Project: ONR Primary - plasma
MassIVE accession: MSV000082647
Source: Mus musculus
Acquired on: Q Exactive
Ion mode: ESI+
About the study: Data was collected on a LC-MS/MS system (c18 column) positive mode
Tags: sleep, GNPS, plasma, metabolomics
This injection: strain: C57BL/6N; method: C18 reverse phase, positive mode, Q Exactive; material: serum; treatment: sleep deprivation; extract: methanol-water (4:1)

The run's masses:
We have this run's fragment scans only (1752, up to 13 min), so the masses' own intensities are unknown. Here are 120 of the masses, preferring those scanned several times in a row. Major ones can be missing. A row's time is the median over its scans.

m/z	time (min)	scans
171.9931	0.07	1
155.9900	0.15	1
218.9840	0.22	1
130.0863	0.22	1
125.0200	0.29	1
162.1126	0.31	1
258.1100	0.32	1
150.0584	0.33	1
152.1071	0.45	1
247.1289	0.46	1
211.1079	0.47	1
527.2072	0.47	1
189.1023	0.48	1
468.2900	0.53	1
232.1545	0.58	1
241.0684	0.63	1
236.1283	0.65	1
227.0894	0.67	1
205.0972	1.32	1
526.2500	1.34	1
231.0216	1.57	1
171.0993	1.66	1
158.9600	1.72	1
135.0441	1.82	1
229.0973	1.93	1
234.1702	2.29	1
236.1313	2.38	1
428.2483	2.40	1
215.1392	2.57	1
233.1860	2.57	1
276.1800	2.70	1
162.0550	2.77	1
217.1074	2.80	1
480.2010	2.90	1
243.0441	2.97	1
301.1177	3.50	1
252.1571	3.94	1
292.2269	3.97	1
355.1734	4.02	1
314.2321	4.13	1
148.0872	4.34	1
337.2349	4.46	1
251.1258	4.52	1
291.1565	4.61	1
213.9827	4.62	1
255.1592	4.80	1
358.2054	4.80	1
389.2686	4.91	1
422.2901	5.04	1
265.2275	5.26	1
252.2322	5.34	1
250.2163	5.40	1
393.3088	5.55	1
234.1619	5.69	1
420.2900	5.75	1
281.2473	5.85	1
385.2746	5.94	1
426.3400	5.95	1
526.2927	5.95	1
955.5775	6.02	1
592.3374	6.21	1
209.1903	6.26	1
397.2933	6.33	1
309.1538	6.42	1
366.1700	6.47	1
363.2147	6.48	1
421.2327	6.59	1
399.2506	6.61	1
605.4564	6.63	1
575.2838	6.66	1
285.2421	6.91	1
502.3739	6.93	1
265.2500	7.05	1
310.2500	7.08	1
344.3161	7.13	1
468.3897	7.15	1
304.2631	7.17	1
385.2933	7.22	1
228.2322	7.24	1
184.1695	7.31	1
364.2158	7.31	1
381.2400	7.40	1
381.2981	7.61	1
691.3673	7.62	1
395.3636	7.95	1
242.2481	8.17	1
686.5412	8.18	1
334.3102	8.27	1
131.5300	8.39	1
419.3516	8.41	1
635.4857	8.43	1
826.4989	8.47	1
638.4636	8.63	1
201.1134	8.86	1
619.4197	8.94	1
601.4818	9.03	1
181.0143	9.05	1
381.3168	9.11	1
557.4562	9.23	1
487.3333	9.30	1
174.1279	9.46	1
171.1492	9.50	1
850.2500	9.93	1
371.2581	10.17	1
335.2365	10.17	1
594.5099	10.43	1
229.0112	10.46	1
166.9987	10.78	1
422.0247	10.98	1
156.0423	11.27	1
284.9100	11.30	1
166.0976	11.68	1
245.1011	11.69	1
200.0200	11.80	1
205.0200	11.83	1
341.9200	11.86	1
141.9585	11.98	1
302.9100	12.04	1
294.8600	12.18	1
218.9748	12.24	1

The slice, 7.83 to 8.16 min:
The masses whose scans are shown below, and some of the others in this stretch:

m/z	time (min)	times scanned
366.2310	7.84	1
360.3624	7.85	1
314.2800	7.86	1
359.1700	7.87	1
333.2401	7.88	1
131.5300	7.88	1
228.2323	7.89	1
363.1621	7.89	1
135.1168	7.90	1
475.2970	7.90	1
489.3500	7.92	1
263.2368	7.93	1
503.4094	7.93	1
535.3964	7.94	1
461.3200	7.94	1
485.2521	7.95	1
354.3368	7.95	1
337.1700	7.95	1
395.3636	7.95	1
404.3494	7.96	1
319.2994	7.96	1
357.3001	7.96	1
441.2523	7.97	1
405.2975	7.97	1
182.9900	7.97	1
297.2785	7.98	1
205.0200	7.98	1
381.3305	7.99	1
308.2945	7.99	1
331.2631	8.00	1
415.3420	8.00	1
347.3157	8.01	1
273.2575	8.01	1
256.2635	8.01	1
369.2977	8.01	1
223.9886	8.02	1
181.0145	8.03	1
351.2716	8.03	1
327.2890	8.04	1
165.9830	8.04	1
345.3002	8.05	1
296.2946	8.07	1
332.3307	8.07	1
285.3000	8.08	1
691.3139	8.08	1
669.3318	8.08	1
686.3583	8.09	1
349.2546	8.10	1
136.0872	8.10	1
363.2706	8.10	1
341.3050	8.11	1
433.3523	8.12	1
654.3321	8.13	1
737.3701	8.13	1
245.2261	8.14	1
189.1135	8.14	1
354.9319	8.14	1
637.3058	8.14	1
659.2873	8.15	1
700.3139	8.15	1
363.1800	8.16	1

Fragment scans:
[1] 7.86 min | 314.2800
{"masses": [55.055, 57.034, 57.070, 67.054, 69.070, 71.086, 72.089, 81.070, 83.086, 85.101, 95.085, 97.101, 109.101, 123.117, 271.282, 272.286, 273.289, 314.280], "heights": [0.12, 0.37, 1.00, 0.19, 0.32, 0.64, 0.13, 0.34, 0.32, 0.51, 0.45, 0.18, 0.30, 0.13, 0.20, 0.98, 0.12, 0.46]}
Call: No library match. No confident formula. By mass alone: 123.117 C9H15+, 109.101 C8H13+, 97.101 C7H13+, 95.085 C7H11+, 85.101 C6H13+, 83.086 C6H11+, 81.070 C6H9+, 71.086 C5H11+, 69.070 C5H9+, 67.054 C5H7+, 57.070 C4H9+, 57.034 C3H5O+, 55.055 C4H7+.

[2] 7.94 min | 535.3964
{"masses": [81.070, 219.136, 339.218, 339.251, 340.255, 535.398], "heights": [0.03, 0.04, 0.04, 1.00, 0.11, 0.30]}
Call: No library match. Tentative formulas, best first: C30H56NaO6+ 0.09.

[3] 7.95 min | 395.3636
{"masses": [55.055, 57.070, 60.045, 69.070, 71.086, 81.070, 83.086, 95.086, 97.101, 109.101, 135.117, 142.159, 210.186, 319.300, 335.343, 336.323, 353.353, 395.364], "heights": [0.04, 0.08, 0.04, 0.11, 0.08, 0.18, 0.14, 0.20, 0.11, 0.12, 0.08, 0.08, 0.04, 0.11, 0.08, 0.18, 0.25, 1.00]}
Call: Ion formula probably C24H47N2O2+. (p = 0.78).
Peak assignments: 395.364: C24H47N2O2+ (precursor) | 353.353: C22H45N2O+ loss of C2H2O | 335.343: C22H43N2+ loss of C2H4O2 | 319.300: C22H39O+ loss of C2H8N2O | 210.186: C13H24NO+ loss of C11H23NO | 142.159: C9H20N+ | 135.117: C10H15+ | 109.101: C8H13+ | 97.101: C7H13+ | 95.086: C7H11+ | 83.086: C6H11+ | 81.070: C6H9+ | 71.086: C5H11+ | 69.070: C5H9+ | 60.045: C2H6NO+ | 57.070: C4H9+ | 55.055: C4H7+

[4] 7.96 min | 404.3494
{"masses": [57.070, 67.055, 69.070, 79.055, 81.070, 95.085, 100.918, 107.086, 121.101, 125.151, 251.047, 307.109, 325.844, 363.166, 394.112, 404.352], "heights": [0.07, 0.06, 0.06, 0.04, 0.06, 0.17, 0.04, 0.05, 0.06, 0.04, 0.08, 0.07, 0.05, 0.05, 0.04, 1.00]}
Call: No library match. No confident formula. By mass alone: 121.101 C9H13+, 107.086 C8H11+, 95.085 C7H11+, 81.070 C6H9+, 79.055 C6H7+, 69.070 C5H9+, 67.055 C5H7+, 57.070 C4H9+.

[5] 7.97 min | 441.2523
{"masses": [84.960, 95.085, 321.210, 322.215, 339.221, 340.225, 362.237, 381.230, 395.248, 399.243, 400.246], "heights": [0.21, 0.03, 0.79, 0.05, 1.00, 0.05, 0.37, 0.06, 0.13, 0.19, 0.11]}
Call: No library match. Tentative formulas, best first: C21H37N4O4S+ 0.16. Precursor loses C2H2O to 399.243, CH2O2 to 395.248.

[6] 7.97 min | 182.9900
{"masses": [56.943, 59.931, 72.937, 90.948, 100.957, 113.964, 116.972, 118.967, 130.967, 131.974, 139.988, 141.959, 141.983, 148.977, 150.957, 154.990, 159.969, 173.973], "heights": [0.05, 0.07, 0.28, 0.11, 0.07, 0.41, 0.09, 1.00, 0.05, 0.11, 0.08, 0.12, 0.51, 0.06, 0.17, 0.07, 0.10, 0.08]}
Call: Reads as inorganic or metal-containing ion. (p = 0.80)

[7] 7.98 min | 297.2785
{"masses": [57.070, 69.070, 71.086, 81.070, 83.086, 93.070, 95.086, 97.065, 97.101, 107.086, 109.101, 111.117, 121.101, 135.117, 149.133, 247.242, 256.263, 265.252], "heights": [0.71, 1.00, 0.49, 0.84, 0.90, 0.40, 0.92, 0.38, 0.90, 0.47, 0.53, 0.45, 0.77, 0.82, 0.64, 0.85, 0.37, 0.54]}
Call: A weak lead: FA 18:1 methyl ester, C19H36O2, [M+H]+. (p = 0.65).
Peak assignments: 265.252: C18H33O+ loss of CH4O | 247.242: C18H31+ | 149.133: C11H17+ | 135.117: C10H15+ | 121.101: C9H13+ | 111.117: C8H15+ loss of C11H22O2 | 109.101: C8H13+ loss of C11H24O2 | 107.086: C8H11+ | 97.101: C7H13+ | 97.065: C6H9O+ | 95.086: C7H11+ | 93.070: C7H9+ | 83.086: C6H11+ | 81.070: C6H9+ | 71.086: C5H11+ | 69.070: C5H9+ | 57.070: C4H9+

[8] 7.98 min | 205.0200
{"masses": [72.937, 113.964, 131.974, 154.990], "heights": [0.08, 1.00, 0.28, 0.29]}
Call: Reads as inorganic or metal-containing ion. (p = 0.80)

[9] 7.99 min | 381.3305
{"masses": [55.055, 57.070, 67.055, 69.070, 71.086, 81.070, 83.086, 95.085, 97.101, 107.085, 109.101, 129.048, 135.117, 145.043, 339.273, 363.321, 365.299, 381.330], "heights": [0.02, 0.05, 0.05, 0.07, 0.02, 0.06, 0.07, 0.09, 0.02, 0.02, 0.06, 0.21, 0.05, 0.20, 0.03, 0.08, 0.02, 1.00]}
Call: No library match. No confident formula. Precursor loses H2O to 363.321. By mass alone: 135.117 C10H15+, 109.101 C8H13+, 107.085 C8H11+, 97.101 C7H13+, 95.085 C7H11+, 83.086 C6H11+, 81.070 C6H9+, 71.086 C5H11+, 69.070 C5H9+, 67.055 C5H7+, 57.070 C4H9+, 55.055 C4H7+.

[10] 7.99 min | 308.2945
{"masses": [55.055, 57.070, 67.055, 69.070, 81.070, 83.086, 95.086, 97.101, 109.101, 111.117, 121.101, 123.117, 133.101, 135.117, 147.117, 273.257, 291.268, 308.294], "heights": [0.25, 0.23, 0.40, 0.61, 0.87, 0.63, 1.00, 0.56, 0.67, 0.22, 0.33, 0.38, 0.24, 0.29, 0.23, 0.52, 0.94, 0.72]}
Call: C20H38NO+; most likely C20H37NO as [M+H]+. No structure assigned. (p = 0.75).
Peak assignments: 308.294: C20H38NO+ (precursor) | 291.268: C20H35O+ loss of NH3 | 273.257: C20H33+ loss of H2O + NH3 | 147.117: C11H15+ | 135.117: C10H15+ loss of C10H23NO | 133.101: C10H13+ | 123.117: C9H15+ loss of C11H23NO | 121.101: C9H13+ loss of C11H25NO | 111.117: C8H15+ loss of C12H23NO | 109.101: C8H13+ loss of C12H25NO | 97.101: C7H13+ | 95.086: C7H11+ | 83.086: C6H11+ | 81.070: C6H9+ | 69.070: C5H9+ | 67.055: C5H7+ | 57.070: C4H9+ | 55.055: C4H7+

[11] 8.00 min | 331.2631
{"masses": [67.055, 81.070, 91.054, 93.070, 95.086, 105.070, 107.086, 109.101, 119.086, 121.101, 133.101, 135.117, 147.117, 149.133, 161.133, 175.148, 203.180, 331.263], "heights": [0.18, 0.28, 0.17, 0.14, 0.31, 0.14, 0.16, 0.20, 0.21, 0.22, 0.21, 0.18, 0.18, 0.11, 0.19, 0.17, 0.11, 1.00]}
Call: A weak lead: FA 22:4;O, C22H36O3, [M+H-H2O]+. (p = 0.84).
Peak assignments: 331.263: C22H35O2+ (precursor) | 203.180: C15H23+ loss of C7H12O2 | 175.148: C13H19+ loss of C9H16O2 | 161.133: C12H17+ loss of C10H18O2 | 149.133: C11H17+ loss of C11H18O2 | 147.117: C11H15+ loss of C11H20O2 | 135.117: C10H15+ loss of C12H20O2 | 133.101: C10H13+ loss of C12H22O2 | 121.101: C9H13+ | 119.086: C9H11+ | 109.101: C8H13+ | 107.086: C8H11+ | 105.070: C8H9+ | 95.086: C7H11+ | 93.070: C7H9+ | 91.054: C7H7+ | 81.070: C6H9+ | 67.055: C5H7+

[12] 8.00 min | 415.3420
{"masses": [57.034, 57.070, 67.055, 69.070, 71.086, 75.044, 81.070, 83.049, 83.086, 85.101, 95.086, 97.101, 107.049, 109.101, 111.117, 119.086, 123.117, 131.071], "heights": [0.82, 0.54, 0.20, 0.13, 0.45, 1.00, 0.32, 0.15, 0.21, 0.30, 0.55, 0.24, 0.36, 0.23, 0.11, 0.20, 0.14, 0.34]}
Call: C24H47O5+; most likely C24H46O5 as [M+H]+. No structure assigned. (p = 0.81). Class: Glycerolipids.
Possible structures for C24H48O6 [M+H-H2O]+ (probability): 3-(2,3-Dihydroxypropoxy)-2-hydroxypropyl stearate, CCCCCCCCCCCCCCCCCC(=O)OCC(O)COCC(O)CO: 11% | [2-(2,3-dihydroxypropoxy)-3-hydroxypropyl] octadecanoate, CCCCCCCCCCCCCCCCCC(=O)OCC(CO)OCC(O)CO: 3% | not listed: 86%
Peak assignments: 131.071: C6H11O3+ | 123.117: C9H15+ | 119.086: C9H11+ | 111.117: C8H15+ | 109.101: C8H13+ | 107.049: C7H7O+ | 97.101: C7H13+ | 95.086: C7H11+ | 85.101: C6H13+ | 83.086: C6H11+ | 83.049: C5H7O+ | 81.070: C6H9+ | 75.044: C3H7O2+ | 71.086: C5H11+ | 69.070: C5H9+ | 67.055: C5H7+ | 57.070: C4H9+ | 57.034: C3H5O+

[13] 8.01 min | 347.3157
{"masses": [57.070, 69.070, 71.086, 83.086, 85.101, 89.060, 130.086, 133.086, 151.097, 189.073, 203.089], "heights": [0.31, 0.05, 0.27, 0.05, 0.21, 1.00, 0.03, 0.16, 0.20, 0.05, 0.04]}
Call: Tentatively 2-[2-(2-tetradecoxyethoxy)ethoxy]ethanol, CCCCCCCCCCCCCCOCCOCCOCCO or a related isomer (C20H42O4, [M+H]+). (p = 0.54).
Peak assignments: 151.097: C6H15O4+ loss of C14H28 | 85.101: C6H13+ | 83.086: C6H11+ | 71.086: C5H11+ | 69.070: C5H9+ | 57.070: C4H9+

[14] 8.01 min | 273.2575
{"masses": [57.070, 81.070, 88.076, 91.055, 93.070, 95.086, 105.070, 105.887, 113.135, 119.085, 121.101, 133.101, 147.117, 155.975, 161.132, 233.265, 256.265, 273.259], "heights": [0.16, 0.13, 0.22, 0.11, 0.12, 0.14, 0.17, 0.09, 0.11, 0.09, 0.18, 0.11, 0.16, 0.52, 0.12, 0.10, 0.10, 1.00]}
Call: C20H33+; most likely C20H34O as [M+H-H2O]+. No structure assigned. This scan alone may not settle the call. (p = 0.74).
Possible structures for C20H34O [M+H-H2O]+ (probability): icosa-7,9,11,14-tetraen-6-ol, CCCCCC=CCC=CC=CC=CC(O)CCCCC: 9% | icosa-6,8,11,14-tetraen-5-ol, CCCCCC=CCC=CCC=CC=CC(O)CCCC: 5% | icosa-6,10,12,15-tetraen-9-ol, CCCCC=CCC=CC=CC(O)CC=CCCCCC: 4% | not listed: 82%
Peak assignments: 273.259: C20H33+ (precursor) | 161.132: C12H17+ loss of C8H16 | 147.117: C11H15+ loss of C9H18 | 133.101: C10H13+ loss of C10H20 | 121.101: C9H13+ loss of C11H20 | 119.085: C9H11+ loss of C11H22 | 105.070: C8H9+ loss of C12H24 | 95.086: C7H11+ loss of C13H22 | 93.070: C7H9+ loss of C13H24 | 91.055: C7H7+ loss of C13H26 | 81.070: C6H9+ loss of C14H24 | 57.070: C4H9+

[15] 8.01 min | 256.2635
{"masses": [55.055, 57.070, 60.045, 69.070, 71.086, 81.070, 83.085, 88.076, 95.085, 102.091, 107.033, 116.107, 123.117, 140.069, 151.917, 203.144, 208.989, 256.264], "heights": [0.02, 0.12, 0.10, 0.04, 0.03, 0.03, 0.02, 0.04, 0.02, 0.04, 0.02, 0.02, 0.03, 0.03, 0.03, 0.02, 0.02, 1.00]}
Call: Ion formula C16H34NO+; adduct and structure open. (p = 1.00).
Peak assignments: 256.264: C16H34NO+ (precursor) | 123.117: C9H15+ | 116.107: C6H14NO+ loss of C10H20 | 102.091: C5H12NO+ loss of C11H22 | 95.085: C7H11+ | 88.076: C4H10NO+ loss of C12H24 | 83.085: C6H11+ loss of C10H23NO | 81.070: C6H9+ | 71.086: C5H11+ loss of C11H23NO | 69.070: C5H9+ loss of C11H25NO | 60.045: C2H6NO+ loss of C14H28 | 57.070: C4H9+ loss of C12H25NO | 55.055: C4H7+

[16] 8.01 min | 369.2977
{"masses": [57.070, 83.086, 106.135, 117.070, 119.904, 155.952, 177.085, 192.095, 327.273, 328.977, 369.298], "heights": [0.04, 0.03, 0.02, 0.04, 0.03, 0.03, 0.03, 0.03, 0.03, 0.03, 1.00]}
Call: Appears at about the same time as scan 13, and the two masses fit one molecule, C20H42O4, as [M+H]+ there and [M+Na]+ here. So this ion is probably C20H42NaO4+.

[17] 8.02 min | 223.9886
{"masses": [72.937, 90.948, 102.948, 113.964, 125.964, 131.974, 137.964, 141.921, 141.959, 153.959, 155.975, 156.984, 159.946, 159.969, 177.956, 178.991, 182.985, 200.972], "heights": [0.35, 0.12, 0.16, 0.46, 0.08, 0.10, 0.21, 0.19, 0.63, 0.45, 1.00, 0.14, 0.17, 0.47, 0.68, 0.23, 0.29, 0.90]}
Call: Reads as inorganic or metal-containing ion. (p = 0.80)

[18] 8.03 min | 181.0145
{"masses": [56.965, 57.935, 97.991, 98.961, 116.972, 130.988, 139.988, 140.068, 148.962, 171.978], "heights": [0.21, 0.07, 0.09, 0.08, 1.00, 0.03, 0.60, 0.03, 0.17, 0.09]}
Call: Reads as inorganic or metal-containing ion. (p = 0.80)

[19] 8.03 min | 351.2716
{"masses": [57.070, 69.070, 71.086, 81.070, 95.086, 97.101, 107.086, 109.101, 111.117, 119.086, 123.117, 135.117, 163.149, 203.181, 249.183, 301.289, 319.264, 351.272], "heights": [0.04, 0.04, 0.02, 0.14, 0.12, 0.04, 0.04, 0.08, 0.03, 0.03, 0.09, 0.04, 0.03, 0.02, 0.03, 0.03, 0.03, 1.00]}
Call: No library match. No confident formula. By mass alone: 163.149 C12H19+, 135.117 C10H15+, 123.117 C9H15+, 119.086 C9H11+, 111.117 C8H15+, 109.101 C8H13+, 107.086 C8H11+, 97.101 C7H13+, 95.086 C7H11+, 81.070 C6H9+, 71.086 C5H11+, 69.070 C5H9+, 57.070 C4H9+.

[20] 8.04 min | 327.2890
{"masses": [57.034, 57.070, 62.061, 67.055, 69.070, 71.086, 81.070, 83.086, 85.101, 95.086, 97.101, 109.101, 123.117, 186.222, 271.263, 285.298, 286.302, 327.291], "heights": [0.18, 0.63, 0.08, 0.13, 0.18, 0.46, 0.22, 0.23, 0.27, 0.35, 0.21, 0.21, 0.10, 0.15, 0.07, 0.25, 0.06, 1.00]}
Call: A weak lead: MG 17:0, C20H40O4, [M+H-H2O]+. (p = 0.66).
Peak assignments: 327.291: C20H39O3+ (precursor) | 271.263: C17H35O2+ loss of C3H4O | 123.117: C9H15+ | 109.101: C8H13+ | 97.101: C7H13+ | 95.086: C7H11+ | 85.101: C6H13+ | 83.086: C6H11+ | 81.070: C6H9+ | 71.086: C5H11+ | 69.070: C5H9+ | 67.055: C5H7+ | 57.070: C4H9+ | 57.034: C3H5O+

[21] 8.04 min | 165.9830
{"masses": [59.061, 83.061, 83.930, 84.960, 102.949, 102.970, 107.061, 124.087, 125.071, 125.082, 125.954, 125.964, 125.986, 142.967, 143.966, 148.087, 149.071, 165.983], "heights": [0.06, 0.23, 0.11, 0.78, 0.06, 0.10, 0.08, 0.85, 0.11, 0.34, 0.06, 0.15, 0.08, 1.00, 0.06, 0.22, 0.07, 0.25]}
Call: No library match. No confident formula.

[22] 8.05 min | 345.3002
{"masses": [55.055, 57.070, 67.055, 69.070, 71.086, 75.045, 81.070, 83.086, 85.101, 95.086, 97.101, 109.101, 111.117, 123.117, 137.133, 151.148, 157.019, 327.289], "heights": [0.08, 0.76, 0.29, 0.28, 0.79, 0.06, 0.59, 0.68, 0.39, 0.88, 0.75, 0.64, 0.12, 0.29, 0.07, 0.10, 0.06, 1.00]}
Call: Comes out with scan 20, and the two masses fit one molecule, C20H40O4, as [M+H-H2O]+ there and [M+H]+ here. Likely the lipid MG 17:0 (C20H40O4, [M+H]+). (p = 0.77).
Peak assignments: 327.289: C20H39O3+ loss of H2O | 151.148: C11H19+ | 137.133: C10H17+ | 123.117: C9H15+ | 111.117: C8H15+ | 109.101: C8H13+ | 97.101: C7H13+ | 95.086: C7H11+ | 85.101: C6H13+ | 83.086: C6H11+ | 81.070: C6H9+ | 75.045: C3H7O2+ | 71.086: C5H11+ | 69.070: C5H9+ | 67.055: C5H7+ | 57.070: C4H9+ | 55.055: C4H7+

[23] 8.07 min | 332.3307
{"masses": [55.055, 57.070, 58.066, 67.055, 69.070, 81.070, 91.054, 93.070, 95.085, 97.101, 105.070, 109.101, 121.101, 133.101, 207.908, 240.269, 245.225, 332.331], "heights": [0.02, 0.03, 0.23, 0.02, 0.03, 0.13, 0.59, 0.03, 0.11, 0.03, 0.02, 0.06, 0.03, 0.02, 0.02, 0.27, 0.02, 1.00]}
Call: Tentatively Benzyl-dimethyl-tetradecylammonium, CCCCCCCCCCCCCC[N+](C)(C)Cc1ccccc1 or a related isomer (C23H42N, [M]+). (p = 0.70). Class: Benzene and substituted derivatives.
Peak assignments: 332.331: C23H42N+ (precursor) | 240.269: C16H34N+ loss of C7H8 | 121.101: C9H13+ | 109.101: C8H13+ | 97.101: C7H13+ | 95.085: C7H11+ | 93.070: C7H9+ | 91.054: C7H7+ | 81.070: C6H9+ | 69.070: C5H9+ | 58.066: C3H8N+ | 57.070: C4H9+

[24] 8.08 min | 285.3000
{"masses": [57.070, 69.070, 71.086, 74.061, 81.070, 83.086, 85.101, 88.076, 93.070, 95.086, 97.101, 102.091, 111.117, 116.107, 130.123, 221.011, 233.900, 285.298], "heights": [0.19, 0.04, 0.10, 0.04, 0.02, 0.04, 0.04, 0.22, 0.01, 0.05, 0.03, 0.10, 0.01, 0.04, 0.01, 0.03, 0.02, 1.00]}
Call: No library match. No confident formula. By mass alone: 85.101 C6H13+, 83.086 C6H11+, 81.070 C6H9+, 74.061 C3H8NO+, 71.086 C5H11+, 69.070 C5H9+, 57.070 C4H9+.

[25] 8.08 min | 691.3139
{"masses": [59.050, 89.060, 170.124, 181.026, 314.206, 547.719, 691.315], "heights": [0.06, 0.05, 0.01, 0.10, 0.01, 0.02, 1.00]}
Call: C34H54NaO9P2+; most likely C34H54O9P2 as [M+Na]+. No structure assigned. This ion alone may not settle the call. (p = 0.79).
Peak assignments: 691.315: C34H54NaO9P2+ (precursor) | 59.050: C3H7O+

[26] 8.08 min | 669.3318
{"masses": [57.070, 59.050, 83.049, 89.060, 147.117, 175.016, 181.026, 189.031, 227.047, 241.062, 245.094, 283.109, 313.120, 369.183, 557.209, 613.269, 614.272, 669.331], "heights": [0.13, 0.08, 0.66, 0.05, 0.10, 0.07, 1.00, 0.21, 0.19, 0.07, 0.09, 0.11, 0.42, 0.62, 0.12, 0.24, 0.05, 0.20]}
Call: Comes out with scan 25, and together they fit one molecule, C34H54O9P2, as [M+Na]+ there and [M+H]+ here. The ion is then C34H55O9P2+.
Possible structures for C34H54O9P2 [M+H]+ (probability): COP(=O)(OCC1(CO)COP(=O)(Oc2ccc(C(C)(C)C)cc2C(C)(C)C)OC1)Oc1ccc(C(C)(C)C)cc1C(C)(C)C (in silico): 19% | not listed: 81%
Peak assignments: 669.331: C34H55O9P2+ (precursor) | 613.269: C30H47O9P2+ loss of C4H8 | 369.183: C19H30O5P+ | 313.120: C15H22O5P+ | 283.109: C14H20O4P+ | 245.094: C11H18O4P+ | 241.062: C11H14O4P+ | 227.047: C10H12O4P+ | 189.031: C7H10O4P+ | 181.026: C5H10O5P+ | 175.016: C6H8O4P+ | 147.117: C11H15+ | 83.049: C5H7O+ | 59.050: C3H7O+ | 57.070: C4H9+

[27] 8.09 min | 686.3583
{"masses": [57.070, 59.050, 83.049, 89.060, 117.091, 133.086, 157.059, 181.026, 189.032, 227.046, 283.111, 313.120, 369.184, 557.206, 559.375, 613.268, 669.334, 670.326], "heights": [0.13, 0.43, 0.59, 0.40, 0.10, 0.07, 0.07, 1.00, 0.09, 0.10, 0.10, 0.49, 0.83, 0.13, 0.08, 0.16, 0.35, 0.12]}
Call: Elutes with scan 25, and together they fit one molecule, C34H54O9P2, as [M+Na]+ there and [M+NH4]+ here. The ion is then C34H58NO9P2+.
Peak assignments: 670.326: C33H54NO9P2+ loss of CH4 | 669.334: C34H55O9P2+ loss of NH3 | 613.268: C30H47O9P2+ loss of C4H11N | 557.206: C26H39O9P2+ loss of C8H19N | 369.184: C19H30O5P+ | 313.120: C15H22O5P+ | 283.111: C14H20O4P+ | 227.046: C10H12O4P+ | 181.026: C5H10O5P+ | 117.091: C6H13O2+ | 83.049: C5H7O+ | 59.050: C3H7O+ | 57.070: C4H9+

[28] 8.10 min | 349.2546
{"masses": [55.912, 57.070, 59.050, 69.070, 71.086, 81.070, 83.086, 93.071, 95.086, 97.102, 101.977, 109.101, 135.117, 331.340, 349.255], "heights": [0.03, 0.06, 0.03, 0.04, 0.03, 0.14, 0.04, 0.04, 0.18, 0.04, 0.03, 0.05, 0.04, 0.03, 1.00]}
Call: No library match. No confident formula. By mass alone: 135.117 C10H15+, 109.101 C8H13+, 97.102 C7H13+, 95.086 C7H11+, 83.086 C6H11+, 81.070 C6H9+, 71.086 C5H11+, 69.070 C5H9+, 59.050 C3H7O+, 57.070 C4H9+.

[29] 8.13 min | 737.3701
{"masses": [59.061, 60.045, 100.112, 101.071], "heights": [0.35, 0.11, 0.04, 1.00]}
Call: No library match. Tentative formulas, best first: C33H57N2O16+ 0.21. By mass alone: 101.071 C4H9N2O+, 60.045 C2H6NO+, 59.061 C2H7N2+.

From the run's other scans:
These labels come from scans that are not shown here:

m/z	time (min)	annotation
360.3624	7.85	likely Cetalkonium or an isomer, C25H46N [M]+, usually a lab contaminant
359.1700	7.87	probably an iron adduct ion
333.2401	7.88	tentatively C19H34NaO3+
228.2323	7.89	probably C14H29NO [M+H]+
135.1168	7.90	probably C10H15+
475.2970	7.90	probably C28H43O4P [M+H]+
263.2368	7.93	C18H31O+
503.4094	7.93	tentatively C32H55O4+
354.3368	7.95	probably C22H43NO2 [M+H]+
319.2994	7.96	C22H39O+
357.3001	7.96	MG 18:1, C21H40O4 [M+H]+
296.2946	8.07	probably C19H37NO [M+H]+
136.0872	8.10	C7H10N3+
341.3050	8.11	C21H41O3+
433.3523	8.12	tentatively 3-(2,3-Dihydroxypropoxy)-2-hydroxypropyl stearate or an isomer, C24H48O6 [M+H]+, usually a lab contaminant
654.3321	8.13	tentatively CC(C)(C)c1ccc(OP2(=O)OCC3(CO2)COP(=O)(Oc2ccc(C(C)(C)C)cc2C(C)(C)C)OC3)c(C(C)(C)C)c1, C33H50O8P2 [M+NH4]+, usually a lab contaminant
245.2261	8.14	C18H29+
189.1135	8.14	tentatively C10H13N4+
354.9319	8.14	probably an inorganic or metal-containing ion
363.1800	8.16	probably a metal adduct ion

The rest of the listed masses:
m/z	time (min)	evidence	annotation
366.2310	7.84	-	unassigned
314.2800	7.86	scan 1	unassigned
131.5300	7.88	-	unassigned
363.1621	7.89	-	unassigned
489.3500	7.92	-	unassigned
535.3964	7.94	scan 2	unassigned
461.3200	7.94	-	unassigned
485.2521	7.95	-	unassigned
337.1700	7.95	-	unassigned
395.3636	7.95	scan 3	tentatively C24H47N2O2+
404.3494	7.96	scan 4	unassigned
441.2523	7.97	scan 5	unassigned
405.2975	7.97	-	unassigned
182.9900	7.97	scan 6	probably an inorganic or metal-containing ion
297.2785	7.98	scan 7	tentatively FA 18:1 methyl ester, C19H36O2 [M+H]+
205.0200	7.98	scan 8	probably an inorganic or metal-containing ion
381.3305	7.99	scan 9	unassigned
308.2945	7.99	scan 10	probably C20H37NO [M+H]+
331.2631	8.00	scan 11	tentatively FA 22:4;O, C22H36O3 [M+H-H2O]+
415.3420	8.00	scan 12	probably C24H46O5 [M+H]+
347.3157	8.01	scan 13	tentatively 2-[2-(2-tetradecoxyethoxy)ethoxy]ethanol or an isomer, C20H42O4 [M+H]+, usually a lab contaminant
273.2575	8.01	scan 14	probably C20H34O [M+H-H2O]+
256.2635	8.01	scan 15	C16H34NO+
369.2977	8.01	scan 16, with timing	probably [M+Na]+ of the molecule that gives 347.3157 (tentatively 2-[2-(2-tetradecoxyethoxy)ethoxy]ethanol or an isomer), usually a lab contaminant
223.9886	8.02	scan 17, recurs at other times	probably an inorganic or metal-containing ion (perhaps background, or a peak's tail)
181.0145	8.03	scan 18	probably an inorganic or metal-containing ion
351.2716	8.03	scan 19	unassigned
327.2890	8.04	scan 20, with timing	probably [M+H-H2O]+ of the molecule that gives 345.3002 (likely MG 17:0)
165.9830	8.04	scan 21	unassigned
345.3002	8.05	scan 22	likely MG 17:0, C20H40O4 [M+H]+
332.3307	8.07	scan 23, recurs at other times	tentatively Benzyl-dimethyl-tetradecylammonium or an isomer, C23H42N [M]+, usually a lab contaminant (perhaps background, or a peak's tail)
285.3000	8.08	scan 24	unassigned
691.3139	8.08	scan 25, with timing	probably [M+Na]+ of the molecule that gives 669.3318 (C34H54O9P2)
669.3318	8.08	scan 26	probably C34H54O9P2 [M+H]+
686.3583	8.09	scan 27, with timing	probably [M+NH4]+ of the molecule that gives 669.3318 (C34H54O9P2)
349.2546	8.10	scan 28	unassigned
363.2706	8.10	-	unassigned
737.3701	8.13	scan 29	unassigned
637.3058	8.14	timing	probably [M+H]+ of the molecule that gives 654.3321 (C33H50O8P2), usually a lab contaminant
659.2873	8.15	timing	probably [M+Na]+ of the molecule that gives 654.3321 (C33H50O8P2), usually a lab contaminant
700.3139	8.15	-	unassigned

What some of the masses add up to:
- At 8.01 min, 2 masses probably come from one molecule, tentatively 2-[2-(2-tetradecoxyethoxy)ethoxy]ethanol or an isomer (C20H42O4), usually a lab contaminant: 347.3157 [M+H]+ and 369.2977 [M+Na]+.
- At 8.05 min, 2 masses probably come from one molecule, likely MG 17:0 (C20H40O4): 345.3002 [M+H]+ and 327.2890 [M+H-H2O]+.
- At 8.08 min, 3 masses probably come from one molecule, C34H54O9P2: 669.3318 [M+H]+, 691.3139 [M+Na]+ and 686.3583 [M+NH4]+.
- At 8.13 min, 3 masses probably come from one molecule, tentatively CC(C)(C)c1ccc(OP2(=O)OCC3(CO2)COP(=O)(Oc2ccc(C(C)(C)C)cc2C(C)(C)C)OC3)c(C(C)(C)C)c1 (C33H50O8P2), usually a lab contaminant: 654.3321 [M+NH4]+, 637.3058 [M+H]+ and 659.2873 [M+Na]+.